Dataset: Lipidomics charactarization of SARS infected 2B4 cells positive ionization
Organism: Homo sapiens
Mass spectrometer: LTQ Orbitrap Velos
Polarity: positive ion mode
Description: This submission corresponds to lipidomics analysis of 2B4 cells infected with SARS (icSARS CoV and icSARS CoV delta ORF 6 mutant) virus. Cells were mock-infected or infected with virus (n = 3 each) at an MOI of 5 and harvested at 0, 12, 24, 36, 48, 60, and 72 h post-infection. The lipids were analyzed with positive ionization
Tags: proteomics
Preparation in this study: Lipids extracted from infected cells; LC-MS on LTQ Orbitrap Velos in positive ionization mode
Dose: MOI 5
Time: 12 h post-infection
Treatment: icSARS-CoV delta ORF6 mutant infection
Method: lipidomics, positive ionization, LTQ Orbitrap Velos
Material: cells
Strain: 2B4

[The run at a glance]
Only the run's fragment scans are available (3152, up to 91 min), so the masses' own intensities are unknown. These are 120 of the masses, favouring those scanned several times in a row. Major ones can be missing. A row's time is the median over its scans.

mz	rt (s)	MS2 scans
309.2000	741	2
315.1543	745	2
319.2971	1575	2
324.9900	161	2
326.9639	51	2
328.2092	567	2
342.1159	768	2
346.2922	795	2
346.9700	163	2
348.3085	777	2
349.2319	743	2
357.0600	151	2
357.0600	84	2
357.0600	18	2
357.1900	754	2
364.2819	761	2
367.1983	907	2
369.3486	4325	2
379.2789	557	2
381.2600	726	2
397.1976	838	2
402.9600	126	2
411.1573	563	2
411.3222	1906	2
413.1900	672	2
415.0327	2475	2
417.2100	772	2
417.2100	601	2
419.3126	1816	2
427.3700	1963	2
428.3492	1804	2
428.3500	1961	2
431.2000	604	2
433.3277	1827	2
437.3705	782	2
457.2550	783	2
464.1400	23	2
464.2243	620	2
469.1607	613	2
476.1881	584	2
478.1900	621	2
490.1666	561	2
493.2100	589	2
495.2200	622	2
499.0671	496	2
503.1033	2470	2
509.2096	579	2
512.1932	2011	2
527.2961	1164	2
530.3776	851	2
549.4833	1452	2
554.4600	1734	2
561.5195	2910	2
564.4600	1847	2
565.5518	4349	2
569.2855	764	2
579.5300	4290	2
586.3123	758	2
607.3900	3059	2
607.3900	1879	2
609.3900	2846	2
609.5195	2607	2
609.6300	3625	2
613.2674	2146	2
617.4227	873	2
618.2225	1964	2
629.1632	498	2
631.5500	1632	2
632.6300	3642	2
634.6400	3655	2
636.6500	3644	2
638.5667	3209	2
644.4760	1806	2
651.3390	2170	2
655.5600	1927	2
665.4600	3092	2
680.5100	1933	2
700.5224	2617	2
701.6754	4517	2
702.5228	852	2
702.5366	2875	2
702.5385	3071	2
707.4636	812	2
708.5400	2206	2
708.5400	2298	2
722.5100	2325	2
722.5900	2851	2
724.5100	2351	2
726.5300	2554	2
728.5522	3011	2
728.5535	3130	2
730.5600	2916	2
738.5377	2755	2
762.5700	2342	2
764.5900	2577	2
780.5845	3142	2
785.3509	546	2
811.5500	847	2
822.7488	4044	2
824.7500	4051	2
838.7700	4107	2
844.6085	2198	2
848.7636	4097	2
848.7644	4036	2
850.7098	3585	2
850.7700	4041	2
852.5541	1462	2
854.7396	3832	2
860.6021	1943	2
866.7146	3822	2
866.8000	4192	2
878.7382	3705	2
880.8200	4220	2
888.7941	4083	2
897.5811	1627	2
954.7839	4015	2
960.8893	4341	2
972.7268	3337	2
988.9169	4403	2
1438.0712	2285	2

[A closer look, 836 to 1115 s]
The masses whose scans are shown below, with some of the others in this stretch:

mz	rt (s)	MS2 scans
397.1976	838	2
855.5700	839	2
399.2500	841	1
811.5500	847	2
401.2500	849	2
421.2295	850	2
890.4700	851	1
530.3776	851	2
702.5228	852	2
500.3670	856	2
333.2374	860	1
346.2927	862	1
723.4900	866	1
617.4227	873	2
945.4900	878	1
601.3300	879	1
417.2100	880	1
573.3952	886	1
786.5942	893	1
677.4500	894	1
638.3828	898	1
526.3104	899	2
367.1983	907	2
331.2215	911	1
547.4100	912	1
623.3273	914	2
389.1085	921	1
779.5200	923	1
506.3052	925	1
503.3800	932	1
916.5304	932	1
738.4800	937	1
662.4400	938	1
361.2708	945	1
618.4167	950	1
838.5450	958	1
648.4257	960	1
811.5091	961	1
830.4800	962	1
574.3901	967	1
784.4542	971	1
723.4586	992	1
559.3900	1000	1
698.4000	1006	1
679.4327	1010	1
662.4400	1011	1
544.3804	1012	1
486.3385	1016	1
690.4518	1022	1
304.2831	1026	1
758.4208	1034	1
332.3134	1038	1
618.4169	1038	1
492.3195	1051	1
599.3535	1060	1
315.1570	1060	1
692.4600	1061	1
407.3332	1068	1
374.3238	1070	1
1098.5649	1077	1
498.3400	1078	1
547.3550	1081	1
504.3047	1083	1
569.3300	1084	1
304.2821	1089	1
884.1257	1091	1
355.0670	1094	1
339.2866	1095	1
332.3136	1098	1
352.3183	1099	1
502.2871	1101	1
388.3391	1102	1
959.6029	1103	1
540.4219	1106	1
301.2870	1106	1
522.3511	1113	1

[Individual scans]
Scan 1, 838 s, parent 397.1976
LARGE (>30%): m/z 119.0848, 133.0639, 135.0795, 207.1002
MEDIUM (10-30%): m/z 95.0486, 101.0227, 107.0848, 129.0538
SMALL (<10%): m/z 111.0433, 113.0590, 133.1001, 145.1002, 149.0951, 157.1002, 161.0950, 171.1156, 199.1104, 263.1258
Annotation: Best ion formula, uncertain: C24H29O5+. Estimated probability 0.58.
Peak formulas, by exact mass: 263.1258 C15H19O4+ | 207.1002 C12H15O3+ | 199.1104 C14H15O+ | 171.1156 C13H15+ | 161.0950 C11H13O+ | 157.1002 C12H13+ | 149.0951 C10H13O+ | 145.1002 C11H13+ | 135.0795 C9H11O+ | 133.1001 C10H13+ | 133.0639 C9H9O+ | 129.0538 C6H9O3+ | 119.0848 C9H11+ | 113.0590 C6H9O2+ | 111.0433 C6H7O2+ | 107.0848 C8H11+ | 101.0227 C4H5O3+ | 95.0486 C6H7O+
Possible structures for C24H30O6 [M+H-H2O]+ (probability): Dimethyldibenzylidene sorbitol, Cc1ccc(C2OC3COC(c4ccc(C)c(C)c4)OC3C(C(O)CO)O2)cc1C, p=0.10 | Cc1cc(C)cc(C2OC3COC(c4cc(C)cc(C)c4)OC3C(C(O)CO)O2)c1, p=0.03 | not listed, p=0.87

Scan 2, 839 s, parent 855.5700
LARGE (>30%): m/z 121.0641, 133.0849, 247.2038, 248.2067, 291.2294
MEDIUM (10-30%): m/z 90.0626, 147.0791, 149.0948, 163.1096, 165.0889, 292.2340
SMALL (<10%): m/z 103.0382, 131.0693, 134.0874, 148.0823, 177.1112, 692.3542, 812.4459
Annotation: By mass alone: 133.0849 C6H13O3+, 131.0693 C6H11O3+, 121.0641 C8H9O+, 103.0382 C4H7O3+. Commonly read as 133.0849 (polyethylene glycol unit), though other structures fit. No confident formula. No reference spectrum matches.

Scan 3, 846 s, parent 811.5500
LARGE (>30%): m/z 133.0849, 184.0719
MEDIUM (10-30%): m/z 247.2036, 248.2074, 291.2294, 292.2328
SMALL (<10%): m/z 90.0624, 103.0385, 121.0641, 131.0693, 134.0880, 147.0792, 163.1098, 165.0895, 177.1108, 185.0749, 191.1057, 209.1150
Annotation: By mass alone: 133.0849 C6H13O3+, 131.0693 C6H11O3+, 121.0641 C8H9O+. Commonly read as 133.0849 (polyethylene glycol unit), though other structures fit. No confident formula. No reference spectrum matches.

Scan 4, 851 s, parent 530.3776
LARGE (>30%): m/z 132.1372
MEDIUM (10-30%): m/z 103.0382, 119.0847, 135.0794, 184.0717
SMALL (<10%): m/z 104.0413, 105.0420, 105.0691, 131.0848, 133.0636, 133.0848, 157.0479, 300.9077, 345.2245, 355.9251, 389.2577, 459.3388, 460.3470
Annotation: By mass alone: 135.0794 C9H11O+, 132.1372 C7H18NO+, 119.0847 C9H11+, 103.0382 C4H7O3+. Candidate ion formulas, none certain: C32H52NO5+, score 0.10. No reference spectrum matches.

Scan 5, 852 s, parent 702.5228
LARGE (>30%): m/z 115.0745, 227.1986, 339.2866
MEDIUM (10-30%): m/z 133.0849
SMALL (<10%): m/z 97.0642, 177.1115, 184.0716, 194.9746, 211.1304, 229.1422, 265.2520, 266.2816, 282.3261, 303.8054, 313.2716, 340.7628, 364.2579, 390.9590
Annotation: By mass alone: 133.0849 C6H13O3+, 115.0745 C6H11O2+, 97.0642 C6H9O+. Candidate ion formulas, none certain: C42H72NO7+, score 0.16. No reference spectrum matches.

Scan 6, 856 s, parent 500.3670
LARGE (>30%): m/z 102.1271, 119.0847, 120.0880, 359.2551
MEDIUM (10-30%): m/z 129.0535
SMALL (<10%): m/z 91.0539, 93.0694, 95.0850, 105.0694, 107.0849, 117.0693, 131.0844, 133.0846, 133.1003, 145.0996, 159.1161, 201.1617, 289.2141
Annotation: By mass alone: 159.1161 C12H15+, 145.0996 C11H13+, 133.1003 C10H13+, 131.0844 C10H11+, 119.0847 C9H11+, 117.0693 C9H9+, 107.0849 C8H11+, 105.0694 C8H9+, 102.1271 C6H16N+, 95.0850 C7H11+, 93.0694 C7H9+, 91.0539 C7H7+. Candidate ion formulas, none certain: C26H50N3O6+, score 0.09. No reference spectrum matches.

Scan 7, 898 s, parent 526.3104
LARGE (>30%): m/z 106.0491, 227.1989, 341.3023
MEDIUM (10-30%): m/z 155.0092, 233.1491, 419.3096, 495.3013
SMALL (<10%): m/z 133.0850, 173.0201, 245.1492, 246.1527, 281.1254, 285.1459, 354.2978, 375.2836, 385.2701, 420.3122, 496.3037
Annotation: C24H48NO9P, [M+H]+: LPS 18:0 or an isomer (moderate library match).
Peak formulas, by exact mass: 385.2701 C18H42O6P+ | 354.2978 C21H40NO3+ | 341.3023 C21H41O3+ | 173.0201 C3H10O6P+ | 155.0092 C3H8O5P+ | 133.0850 C6H13O3+ | 106.0491 C3H8NO3+

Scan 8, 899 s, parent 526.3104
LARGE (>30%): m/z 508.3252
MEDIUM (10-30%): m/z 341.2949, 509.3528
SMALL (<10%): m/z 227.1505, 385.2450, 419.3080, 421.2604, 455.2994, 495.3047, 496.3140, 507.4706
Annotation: The ion is C24H49NO9P+. A better scan would help confirm this. Some main peaks are unassigned, so the spectrum may be mixed.

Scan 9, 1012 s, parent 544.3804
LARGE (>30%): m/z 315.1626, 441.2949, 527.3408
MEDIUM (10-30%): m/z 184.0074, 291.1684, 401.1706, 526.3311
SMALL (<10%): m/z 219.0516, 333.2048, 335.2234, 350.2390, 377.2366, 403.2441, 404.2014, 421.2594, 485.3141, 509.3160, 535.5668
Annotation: Best ion formula, uncertain: C29H54NO8+. A better scan would help confirm this.

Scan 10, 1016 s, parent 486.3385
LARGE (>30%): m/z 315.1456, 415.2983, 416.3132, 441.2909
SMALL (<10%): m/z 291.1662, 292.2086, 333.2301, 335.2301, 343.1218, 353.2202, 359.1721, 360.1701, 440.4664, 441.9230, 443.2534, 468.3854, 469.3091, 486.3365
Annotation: Best ion formula, uncertain: C26H48NO7+. A better scan would help confirm this. Some main peaks are unassigned, so the spectrum may be mixed.

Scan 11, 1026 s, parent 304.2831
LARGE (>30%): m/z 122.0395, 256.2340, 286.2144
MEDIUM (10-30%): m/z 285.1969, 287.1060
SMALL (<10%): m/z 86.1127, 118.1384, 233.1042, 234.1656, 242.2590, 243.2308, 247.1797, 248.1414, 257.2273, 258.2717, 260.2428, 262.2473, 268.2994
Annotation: The ion is C17H38NO3+. A better scan would help confirm this. Some main peaks are unassigned, so the spectrum may be mixed.

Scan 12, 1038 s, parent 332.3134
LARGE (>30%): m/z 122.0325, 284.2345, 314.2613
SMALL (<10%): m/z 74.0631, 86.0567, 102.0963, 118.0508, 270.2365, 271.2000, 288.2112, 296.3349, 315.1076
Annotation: The ion is C19H42NO3+. A better scan would help confirm this. Some main peaks are unassigned, so the spectrum may be mixed.

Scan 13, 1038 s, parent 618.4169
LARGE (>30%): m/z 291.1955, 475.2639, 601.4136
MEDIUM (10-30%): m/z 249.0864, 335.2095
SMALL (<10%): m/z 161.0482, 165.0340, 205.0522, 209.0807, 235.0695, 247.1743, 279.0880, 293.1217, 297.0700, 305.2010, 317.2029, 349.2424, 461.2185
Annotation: The ion is C32H60NO10+. A better scan would help confirm this. Estimated probability 0.96.
Peak formulas, by exact mass: 601.4136 C32H59NO9+• | 293.1217 C12H21O8+ | 291.1955 C21H25N+•

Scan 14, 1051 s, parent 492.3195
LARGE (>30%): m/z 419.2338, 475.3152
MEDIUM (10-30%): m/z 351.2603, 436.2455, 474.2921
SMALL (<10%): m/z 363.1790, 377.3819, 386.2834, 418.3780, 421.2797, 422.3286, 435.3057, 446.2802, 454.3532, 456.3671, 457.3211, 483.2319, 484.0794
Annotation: Best ion formula, uncertain: C28H47NO4P+. A better scan would help confirm this. Some main peaks are unassigned, so the spectrum may be mixed.

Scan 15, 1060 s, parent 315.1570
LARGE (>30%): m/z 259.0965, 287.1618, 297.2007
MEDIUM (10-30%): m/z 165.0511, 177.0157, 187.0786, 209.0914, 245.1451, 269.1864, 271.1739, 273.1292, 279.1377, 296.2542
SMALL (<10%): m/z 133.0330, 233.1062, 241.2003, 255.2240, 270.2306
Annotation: Best ion formula, uncertain: C19H23O4+.

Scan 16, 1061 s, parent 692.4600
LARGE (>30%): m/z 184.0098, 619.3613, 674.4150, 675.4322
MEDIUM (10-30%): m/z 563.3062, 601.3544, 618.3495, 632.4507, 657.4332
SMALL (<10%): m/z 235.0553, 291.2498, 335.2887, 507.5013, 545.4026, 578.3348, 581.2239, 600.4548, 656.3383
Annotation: Best formula C36H67N3O6S as [M+Na]+; not identified further.
Peak formulas, by exact mass: 675.4322 C36H64N2NaO6S+ (loss of NH3) | 632.4507 C35H65N2NaO4S+• | 563.3062 C28H48N2NaO6S+

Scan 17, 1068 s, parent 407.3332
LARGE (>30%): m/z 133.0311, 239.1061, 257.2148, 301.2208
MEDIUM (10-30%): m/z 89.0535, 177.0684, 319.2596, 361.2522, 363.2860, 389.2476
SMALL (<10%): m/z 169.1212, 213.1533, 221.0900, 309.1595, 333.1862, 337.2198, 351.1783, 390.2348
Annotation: Best ion formula, uncertain: C22H47O6+. A better scan would help confirm this. Some main peaks are unassigned, so the spectrum may be mixed.

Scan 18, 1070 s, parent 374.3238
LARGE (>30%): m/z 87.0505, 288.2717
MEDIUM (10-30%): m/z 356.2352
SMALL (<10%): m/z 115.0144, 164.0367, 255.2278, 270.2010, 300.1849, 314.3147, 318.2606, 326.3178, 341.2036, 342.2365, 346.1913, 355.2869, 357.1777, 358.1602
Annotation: Best ion formula, uncertain: C21H44NO4+. A better scan would help confirm this. Some main peaks are unassigned, so the spectrum may be mixed.

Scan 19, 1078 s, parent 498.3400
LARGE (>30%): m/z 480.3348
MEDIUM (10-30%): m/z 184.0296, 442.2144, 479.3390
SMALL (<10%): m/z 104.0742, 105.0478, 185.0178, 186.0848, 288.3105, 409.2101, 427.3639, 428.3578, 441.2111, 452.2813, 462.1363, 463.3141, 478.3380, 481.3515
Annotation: Best ion formula, uncertain: C27H48NO7+. A better scan would help confirm this.

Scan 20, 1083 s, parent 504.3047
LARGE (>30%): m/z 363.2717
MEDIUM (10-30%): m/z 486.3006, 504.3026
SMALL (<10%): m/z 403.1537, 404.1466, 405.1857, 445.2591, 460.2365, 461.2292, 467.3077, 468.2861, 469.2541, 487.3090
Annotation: Best ion formula, uncertain: C25H47NO7P+. A better scan would help confirm this.

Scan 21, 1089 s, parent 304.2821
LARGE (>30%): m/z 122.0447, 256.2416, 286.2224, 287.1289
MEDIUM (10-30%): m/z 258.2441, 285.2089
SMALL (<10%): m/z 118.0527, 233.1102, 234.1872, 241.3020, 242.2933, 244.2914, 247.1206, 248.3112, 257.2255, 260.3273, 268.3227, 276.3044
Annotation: Best ion formula, uncertain: C17H38NO3+. A better scan would help confirm this.

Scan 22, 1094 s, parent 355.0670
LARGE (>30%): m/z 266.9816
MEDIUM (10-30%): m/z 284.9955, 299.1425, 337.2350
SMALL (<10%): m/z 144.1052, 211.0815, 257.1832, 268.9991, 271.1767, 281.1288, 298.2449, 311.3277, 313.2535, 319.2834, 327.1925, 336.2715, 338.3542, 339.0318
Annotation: Likely siloxane background ion. A better scan would help confirm this. Estimated probability 0.93.

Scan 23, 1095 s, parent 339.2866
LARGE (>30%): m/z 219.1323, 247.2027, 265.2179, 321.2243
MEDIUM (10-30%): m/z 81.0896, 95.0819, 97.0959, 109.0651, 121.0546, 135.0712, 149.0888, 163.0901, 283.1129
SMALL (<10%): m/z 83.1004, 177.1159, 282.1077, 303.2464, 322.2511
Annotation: The ion is C21H39O3+. A better scan would help confirm this. Some main peaks are unassigned, so the spectrum may be mixed.

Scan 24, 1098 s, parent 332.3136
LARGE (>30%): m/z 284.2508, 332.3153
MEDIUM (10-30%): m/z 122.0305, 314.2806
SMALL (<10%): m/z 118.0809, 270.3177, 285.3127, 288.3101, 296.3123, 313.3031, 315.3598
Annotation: Best ion formula, uncertain: C19H42NO3+. A better scan would help confirm this.

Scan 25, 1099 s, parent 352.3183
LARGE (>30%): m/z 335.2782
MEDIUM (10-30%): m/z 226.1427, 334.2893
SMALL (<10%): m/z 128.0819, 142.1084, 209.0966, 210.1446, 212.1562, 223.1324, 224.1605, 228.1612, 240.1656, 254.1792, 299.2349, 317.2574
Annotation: The ion is C22H42NO2+. A better scan would help confirm this. Some main peaks are unassigned, so the spectrum may be mixed.

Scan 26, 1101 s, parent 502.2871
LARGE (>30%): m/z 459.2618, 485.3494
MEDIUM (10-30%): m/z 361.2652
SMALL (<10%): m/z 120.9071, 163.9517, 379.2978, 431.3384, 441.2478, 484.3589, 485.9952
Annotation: The ion is C23H46NNaO7P+. A better scan would help confirm this. Some main peaks are unassigned, so the spectrum may be mixed.

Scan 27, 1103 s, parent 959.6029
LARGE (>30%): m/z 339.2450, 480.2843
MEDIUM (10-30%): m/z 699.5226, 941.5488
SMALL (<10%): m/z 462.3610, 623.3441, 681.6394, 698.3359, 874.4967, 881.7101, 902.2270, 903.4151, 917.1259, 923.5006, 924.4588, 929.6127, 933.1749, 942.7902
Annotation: Probably LPE 18:1, C23H46NO7P, as [2M+H]+. Another ion of the same compound would help confirm this. Estimated probability 0.79.

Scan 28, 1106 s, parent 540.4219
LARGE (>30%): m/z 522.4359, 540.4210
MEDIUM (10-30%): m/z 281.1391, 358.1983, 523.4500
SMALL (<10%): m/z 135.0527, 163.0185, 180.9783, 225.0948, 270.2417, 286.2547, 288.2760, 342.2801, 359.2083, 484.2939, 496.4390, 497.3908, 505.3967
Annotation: Best ion formula, uncertain: C31H58NO6+. A better scan would help confirm this. Some main peaks are unassigned, so the spectrum may be mixed.

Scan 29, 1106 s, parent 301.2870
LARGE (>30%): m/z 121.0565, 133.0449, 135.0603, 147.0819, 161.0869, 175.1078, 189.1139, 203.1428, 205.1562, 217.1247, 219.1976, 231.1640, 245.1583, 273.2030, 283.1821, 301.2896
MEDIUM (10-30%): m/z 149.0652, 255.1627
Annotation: The ion is C22H37+. A better scan would help confirm this. Some main peaks are unassigned, so the spectrum may be mixed.

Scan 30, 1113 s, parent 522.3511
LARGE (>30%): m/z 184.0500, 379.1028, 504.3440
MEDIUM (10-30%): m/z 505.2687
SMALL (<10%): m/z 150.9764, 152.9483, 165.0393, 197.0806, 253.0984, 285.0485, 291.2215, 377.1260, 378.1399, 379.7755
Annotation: Best ion formula, uncertain: C26H53NO7P+.

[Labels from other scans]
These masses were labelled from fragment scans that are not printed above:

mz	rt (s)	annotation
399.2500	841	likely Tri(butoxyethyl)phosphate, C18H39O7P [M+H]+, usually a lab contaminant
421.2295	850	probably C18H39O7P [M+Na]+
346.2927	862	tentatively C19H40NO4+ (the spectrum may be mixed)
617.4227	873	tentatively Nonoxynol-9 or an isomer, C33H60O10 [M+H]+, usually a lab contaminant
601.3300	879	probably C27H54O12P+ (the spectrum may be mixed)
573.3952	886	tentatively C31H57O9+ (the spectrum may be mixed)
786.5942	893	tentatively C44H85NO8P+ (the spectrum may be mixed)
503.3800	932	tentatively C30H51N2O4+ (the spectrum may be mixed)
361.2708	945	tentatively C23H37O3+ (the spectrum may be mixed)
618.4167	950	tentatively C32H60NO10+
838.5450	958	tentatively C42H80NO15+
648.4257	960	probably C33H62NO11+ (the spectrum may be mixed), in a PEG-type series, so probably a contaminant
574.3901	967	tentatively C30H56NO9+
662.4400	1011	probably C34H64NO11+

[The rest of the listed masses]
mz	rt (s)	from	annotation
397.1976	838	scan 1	tentatively C24H29O5+
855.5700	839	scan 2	unassigned
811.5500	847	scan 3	unassigned
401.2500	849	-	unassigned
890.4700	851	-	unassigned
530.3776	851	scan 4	unassigned
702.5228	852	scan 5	unassigned
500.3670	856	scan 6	unassigned
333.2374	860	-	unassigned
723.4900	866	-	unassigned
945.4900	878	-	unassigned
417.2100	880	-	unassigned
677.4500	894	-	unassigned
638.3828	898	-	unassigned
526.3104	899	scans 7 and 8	tentatively LPS 18:0 or an isomer, C24H48NO9P [M+H]+
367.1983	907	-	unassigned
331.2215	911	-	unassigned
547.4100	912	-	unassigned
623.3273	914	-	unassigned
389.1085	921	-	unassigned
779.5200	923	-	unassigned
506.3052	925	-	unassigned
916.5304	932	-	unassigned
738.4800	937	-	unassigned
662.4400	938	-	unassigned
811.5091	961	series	likely an ethoxylated polymer, in a series 44.026 Da apart in neutral mass
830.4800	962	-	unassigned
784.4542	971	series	likely an ethoxylated polymer, in a series 44.026 Da apart in neutral mass
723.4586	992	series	likely an ethoxylated polymer, in a series 44.026 Da apart in neutral mass
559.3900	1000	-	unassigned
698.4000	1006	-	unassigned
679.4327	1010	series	likely an ethoxylated polymer, in a series 44.026 Da apart in neutral mass
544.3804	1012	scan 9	tentatively C29H54NO8+
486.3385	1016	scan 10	tentatively C26H48NO7+ (the spectrum may be mixed)
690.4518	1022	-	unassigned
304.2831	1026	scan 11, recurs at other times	probably C17H38NO3+ (the spectrum may be mixed) (perhaps background, or a peak's tail)
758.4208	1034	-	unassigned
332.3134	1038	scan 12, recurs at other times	probably C19H42NO3+ (the spectrum may be mixed) (perhaps background, or a peak's tail)
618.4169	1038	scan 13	probably C32H60NO10+
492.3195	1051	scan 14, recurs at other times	tentatively C28H47NO4P+ (the spectrum may be mixed) (perhaps background, or a peak's tail)
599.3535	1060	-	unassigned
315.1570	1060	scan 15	tentatively C19H23O4+
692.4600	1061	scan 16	probably C36H67N3O6S [M+Na]+
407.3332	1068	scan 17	tentatively C22H47O6+ (the spectrum may be mixed)
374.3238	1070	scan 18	tentatively C21H44NO4+ (the spectrum may be mixed)
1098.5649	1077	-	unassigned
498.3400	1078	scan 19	tentatively C27H48NO7+
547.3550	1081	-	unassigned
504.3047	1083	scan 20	tentatively C25H47NO7P+
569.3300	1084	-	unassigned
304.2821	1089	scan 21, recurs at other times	tentatively C17H38NO3+ (perhaps background, or a peak's tail)
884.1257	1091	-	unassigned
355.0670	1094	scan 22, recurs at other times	probably a siloxane background ion (perhaps background, or a peak's tail)
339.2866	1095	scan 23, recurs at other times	probably C21H39O3+ (the spectrum may be mixed) (perhaps background, or a peak's tail)
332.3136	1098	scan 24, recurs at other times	tentatively C19H42NO3+ (perhaps background, or a peak's tail)
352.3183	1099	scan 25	probably C22H42NO2+ (the spectrum may be mixed)
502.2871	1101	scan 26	probably C23H46NNaO7P+ (the spectrum may be mixed)
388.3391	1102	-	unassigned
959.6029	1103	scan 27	likely LPE 18:1, C23H46NO7P [2M+H]+
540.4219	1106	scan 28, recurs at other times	tentatively C31H58NO6+ (the spectrum may be mixed) (perhaps background, or a peak's tail)
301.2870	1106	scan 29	probably C22H37+ (the spectrum may be mixed)
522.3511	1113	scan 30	tentatively C26H53NO7P+